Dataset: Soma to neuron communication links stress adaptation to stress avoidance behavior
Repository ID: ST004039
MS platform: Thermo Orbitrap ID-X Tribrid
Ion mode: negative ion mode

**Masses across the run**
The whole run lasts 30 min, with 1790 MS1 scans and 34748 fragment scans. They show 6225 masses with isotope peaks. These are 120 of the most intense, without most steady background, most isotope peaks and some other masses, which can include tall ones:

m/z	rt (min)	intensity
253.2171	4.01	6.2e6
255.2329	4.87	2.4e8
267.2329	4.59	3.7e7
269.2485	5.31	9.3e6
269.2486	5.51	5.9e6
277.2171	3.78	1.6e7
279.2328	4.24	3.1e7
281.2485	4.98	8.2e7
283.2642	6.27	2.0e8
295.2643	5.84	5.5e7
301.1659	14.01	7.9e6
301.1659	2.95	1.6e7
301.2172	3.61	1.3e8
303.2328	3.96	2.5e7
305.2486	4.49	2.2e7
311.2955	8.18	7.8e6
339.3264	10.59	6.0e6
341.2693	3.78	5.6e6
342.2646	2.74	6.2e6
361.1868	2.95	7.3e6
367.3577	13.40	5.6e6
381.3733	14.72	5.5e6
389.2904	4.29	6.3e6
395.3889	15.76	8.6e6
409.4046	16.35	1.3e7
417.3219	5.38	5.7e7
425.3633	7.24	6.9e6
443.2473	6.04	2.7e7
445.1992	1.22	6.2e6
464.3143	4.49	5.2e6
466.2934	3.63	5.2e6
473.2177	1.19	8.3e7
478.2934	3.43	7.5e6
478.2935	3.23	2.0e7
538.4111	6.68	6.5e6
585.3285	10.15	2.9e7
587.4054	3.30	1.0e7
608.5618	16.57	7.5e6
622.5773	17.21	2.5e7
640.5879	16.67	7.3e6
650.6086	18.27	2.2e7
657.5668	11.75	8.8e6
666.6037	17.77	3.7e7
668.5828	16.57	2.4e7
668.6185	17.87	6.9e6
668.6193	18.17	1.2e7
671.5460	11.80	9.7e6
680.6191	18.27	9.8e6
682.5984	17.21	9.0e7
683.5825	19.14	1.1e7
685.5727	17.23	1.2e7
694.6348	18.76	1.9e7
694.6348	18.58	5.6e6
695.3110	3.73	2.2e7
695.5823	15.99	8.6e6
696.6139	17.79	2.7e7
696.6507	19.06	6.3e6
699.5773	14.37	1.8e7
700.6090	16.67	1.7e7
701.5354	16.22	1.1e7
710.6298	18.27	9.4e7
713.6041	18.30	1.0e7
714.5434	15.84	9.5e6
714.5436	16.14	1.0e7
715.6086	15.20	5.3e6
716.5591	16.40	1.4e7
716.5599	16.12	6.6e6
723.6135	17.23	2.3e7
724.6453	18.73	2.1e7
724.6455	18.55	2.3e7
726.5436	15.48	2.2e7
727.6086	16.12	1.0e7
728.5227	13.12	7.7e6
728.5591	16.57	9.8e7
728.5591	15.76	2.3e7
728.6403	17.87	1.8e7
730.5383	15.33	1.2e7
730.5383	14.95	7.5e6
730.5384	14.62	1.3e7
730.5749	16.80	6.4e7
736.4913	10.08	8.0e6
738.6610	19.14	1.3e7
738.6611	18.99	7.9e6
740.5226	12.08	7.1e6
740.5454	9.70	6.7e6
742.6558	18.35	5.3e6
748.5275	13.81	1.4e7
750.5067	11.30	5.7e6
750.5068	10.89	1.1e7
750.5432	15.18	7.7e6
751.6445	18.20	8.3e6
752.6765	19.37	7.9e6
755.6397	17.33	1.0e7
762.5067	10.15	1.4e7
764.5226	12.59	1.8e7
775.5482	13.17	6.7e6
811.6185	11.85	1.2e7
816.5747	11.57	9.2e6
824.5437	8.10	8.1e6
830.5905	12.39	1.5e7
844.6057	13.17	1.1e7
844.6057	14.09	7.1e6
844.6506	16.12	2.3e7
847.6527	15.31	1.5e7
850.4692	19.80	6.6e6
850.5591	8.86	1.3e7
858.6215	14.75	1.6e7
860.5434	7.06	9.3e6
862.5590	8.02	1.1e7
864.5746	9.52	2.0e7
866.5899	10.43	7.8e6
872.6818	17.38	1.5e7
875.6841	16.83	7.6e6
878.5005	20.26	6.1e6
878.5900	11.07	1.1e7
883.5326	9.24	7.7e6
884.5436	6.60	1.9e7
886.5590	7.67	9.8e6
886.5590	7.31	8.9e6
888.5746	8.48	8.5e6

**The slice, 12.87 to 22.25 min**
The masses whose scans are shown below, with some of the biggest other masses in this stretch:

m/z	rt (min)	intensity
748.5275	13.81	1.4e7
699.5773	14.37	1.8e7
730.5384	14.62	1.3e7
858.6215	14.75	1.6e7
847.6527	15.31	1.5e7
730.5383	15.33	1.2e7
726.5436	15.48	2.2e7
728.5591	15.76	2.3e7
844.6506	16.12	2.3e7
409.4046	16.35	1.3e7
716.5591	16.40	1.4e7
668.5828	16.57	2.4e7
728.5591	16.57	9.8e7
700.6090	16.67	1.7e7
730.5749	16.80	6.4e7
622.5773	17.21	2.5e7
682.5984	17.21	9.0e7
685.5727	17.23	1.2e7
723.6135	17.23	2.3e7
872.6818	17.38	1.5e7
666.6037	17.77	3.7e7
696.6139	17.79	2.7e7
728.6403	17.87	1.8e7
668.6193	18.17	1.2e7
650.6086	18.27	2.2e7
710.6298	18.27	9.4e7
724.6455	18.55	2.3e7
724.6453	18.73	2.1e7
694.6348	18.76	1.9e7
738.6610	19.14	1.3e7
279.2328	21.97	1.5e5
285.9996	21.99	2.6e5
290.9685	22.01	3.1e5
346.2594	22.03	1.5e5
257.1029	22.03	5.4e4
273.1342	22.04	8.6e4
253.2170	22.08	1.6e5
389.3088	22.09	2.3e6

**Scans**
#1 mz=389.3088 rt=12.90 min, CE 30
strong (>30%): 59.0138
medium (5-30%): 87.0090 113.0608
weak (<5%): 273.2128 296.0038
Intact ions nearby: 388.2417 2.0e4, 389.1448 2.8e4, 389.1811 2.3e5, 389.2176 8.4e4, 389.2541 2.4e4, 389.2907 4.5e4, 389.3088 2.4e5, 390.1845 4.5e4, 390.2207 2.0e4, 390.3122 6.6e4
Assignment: Formula candidates: C22H45O3S-, score 0.30. The spectrum may be mixed.

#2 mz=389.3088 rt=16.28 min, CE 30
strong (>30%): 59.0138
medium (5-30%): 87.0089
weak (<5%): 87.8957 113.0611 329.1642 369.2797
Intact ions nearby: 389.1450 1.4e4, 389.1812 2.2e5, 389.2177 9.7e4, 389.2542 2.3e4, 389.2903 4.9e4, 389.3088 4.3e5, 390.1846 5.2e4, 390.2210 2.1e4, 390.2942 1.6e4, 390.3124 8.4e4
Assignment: Formula candidates: C22H45O3S-, score 0.66. The first would be C22H46O3S as [M-H]-. Under C22H45O3S-: peaks explained: 113.0611 C6H9O2-, 87.0089 C3H3O3-, 59.0138 C2H3O2-.

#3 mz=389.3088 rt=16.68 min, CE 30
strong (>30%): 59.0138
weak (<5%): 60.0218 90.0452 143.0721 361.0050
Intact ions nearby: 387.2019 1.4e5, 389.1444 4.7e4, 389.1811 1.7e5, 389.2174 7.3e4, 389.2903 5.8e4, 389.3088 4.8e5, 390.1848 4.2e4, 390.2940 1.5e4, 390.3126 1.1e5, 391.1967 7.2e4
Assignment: Formula candidates: C22H45O3S-, score 0.26.

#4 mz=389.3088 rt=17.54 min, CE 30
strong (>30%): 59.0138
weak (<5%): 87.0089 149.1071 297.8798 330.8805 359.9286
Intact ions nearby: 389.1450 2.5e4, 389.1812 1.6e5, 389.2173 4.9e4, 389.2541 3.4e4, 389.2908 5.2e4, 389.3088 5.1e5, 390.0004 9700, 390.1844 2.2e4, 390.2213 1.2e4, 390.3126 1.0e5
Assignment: Formula candidates: C22H45O3S-, score 0.58. The first would be C22H46O3S as [M-H]-.

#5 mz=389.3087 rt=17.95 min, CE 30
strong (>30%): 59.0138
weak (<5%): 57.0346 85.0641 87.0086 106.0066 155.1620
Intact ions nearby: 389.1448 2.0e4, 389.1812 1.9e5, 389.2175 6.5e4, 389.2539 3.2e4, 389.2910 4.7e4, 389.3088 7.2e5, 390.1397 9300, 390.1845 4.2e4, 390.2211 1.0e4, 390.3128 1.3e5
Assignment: Best ion formula, uncertain: C22H45O3S-. A better scan would help confirm this.
Peak assignments:
59.0138 = C2H3O2-

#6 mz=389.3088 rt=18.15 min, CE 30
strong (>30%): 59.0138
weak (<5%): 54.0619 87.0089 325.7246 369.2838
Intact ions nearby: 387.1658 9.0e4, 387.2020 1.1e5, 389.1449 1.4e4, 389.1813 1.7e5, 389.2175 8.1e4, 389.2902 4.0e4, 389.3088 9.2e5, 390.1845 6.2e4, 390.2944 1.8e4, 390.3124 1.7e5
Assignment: Best ion formula, uncertain: C22H45O3S-. A better scan would help confirm this.
Peak assignments:
59.0138 = C2H3O2-

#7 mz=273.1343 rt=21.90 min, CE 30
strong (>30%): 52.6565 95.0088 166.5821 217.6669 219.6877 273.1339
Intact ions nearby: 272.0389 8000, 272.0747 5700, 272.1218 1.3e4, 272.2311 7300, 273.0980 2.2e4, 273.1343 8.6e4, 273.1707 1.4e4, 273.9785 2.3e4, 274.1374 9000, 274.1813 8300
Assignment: Best ion formula, uncertain: C13H21O6-. A better scan would help confirm this. Some main peaks are unassigned, so the spectrum may be mixed.

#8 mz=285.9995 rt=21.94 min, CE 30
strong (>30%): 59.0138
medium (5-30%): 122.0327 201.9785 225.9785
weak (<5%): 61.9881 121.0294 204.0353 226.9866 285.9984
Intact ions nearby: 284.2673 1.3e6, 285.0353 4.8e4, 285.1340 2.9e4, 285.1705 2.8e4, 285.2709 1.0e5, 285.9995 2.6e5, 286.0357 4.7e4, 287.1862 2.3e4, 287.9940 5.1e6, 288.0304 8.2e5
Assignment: Formula candidates: C5H10N3O7P2-, score 0.26; C6H10ClN3O6P-, score 0.19; C7H10Cl2N3O5-, score 0.10. Precursor loses C2H4O2 to 225.9785.

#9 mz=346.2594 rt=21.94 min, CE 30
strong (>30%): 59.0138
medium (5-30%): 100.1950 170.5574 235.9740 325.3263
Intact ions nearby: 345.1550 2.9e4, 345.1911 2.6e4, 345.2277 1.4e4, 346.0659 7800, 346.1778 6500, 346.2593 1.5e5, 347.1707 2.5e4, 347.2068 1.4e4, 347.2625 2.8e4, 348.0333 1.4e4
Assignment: The ion is C18H36NO5-.
Peak assignments:
59.0138 = C2H3O2-

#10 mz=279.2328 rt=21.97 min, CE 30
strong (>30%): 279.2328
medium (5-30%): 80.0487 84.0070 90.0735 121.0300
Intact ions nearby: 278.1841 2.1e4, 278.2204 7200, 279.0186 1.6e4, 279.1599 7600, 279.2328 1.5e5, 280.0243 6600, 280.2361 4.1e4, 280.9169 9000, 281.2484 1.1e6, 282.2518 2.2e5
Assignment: The ion is C18H31O2-. A better scan would help confirm this.

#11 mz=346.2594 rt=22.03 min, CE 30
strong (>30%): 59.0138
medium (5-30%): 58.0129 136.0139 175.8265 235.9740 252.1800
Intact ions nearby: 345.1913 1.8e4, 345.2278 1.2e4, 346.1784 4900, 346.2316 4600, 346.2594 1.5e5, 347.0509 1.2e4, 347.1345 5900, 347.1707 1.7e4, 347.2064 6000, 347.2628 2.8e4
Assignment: Best ion formula, uncertain: C18H36NO5-.
Peak assignments:
59.0138 = C2H3O2-

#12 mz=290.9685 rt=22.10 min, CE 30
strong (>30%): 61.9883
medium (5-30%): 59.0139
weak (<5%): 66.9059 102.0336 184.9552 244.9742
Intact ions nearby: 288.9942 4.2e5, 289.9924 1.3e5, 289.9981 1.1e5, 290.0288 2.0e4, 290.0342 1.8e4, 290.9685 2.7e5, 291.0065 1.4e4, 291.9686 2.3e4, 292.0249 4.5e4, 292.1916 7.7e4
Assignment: Formula candidates: C9H2F3N2O4S-, score 0.99.

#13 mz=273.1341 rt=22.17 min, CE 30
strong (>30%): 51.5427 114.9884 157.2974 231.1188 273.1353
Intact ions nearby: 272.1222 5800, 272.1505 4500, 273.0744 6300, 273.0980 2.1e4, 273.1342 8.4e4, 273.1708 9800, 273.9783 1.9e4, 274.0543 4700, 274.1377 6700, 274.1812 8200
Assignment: Best ion formula, uncertain: C13H21O6-. A better scan would help confirm this. Some main peaks are unassigned, so the spectrum may be mixed.

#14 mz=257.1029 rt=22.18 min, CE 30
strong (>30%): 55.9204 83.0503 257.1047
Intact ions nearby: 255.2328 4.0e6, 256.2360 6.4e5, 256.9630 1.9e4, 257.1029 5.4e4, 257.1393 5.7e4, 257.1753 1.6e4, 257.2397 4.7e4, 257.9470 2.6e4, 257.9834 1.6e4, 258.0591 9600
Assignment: Best ion formula, uncertain: C12H17O6-. A better scan would help confirm this. The spectrum may be mixed.

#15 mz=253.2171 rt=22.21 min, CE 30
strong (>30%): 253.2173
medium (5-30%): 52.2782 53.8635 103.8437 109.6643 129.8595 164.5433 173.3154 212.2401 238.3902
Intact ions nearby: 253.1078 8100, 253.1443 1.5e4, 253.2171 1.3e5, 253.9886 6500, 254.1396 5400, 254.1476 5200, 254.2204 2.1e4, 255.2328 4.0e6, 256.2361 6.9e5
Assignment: The ion is C16H29O2-. A better scan would help confirm this.

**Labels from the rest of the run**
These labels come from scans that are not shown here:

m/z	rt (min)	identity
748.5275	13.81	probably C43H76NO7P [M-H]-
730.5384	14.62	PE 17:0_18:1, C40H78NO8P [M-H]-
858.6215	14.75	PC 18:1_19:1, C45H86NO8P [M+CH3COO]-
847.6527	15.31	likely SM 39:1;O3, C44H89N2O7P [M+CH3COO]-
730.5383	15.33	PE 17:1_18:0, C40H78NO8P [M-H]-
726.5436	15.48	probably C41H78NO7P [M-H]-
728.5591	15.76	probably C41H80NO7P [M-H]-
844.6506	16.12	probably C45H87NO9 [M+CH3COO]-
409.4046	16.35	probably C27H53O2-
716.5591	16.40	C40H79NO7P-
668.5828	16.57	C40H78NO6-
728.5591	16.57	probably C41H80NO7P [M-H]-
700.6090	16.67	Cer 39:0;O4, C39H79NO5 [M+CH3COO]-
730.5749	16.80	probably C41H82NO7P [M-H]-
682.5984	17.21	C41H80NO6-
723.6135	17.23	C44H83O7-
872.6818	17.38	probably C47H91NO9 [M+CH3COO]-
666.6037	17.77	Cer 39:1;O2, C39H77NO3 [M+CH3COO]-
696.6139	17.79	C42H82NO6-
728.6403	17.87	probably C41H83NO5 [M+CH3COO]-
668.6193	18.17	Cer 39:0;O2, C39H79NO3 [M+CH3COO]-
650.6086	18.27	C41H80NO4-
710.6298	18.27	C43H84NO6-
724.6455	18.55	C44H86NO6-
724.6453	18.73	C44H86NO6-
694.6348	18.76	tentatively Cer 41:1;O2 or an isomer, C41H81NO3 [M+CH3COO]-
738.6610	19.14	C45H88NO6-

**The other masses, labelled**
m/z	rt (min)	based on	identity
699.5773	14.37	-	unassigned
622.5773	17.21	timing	probably [M-H]- of the molecule that gives 682.5984 (C39H77NO4)
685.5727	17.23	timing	probably [M+NO3]- of the molecule that gives 682.5984 (C39H77NO4)
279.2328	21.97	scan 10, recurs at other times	probably C18H31O2- (perhaps background, or a peak's tail)
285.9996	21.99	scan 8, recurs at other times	unassigned (perhaps background, or a peak's tail)
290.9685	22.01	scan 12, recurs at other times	unassigned (perhaps background, or a peak's tail)
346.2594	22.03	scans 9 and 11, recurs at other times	C18H36NO5- (perhaps background, or a peak's tail)
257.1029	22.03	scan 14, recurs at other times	tentatively C12H17O6- (the spectrum may be mixed) (perhaps background, or a peak's tail)
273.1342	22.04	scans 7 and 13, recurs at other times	tentatively C13H21O6- (the spectrum may be mixed) (perhaps background, or a peak's tail)
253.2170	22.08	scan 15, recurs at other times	probably C16H29O2- (perhaps background, or a peak's tail)
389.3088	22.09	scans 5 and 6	tentatively C22H45O3S-

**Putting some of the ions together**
- At 17.21 min, 3 masses probably come from one molecule, C39H77NO4: 682.5984 [M+CH3COO]-, 622.5773 [M-H]- and 685.5727 [M+NO3]-.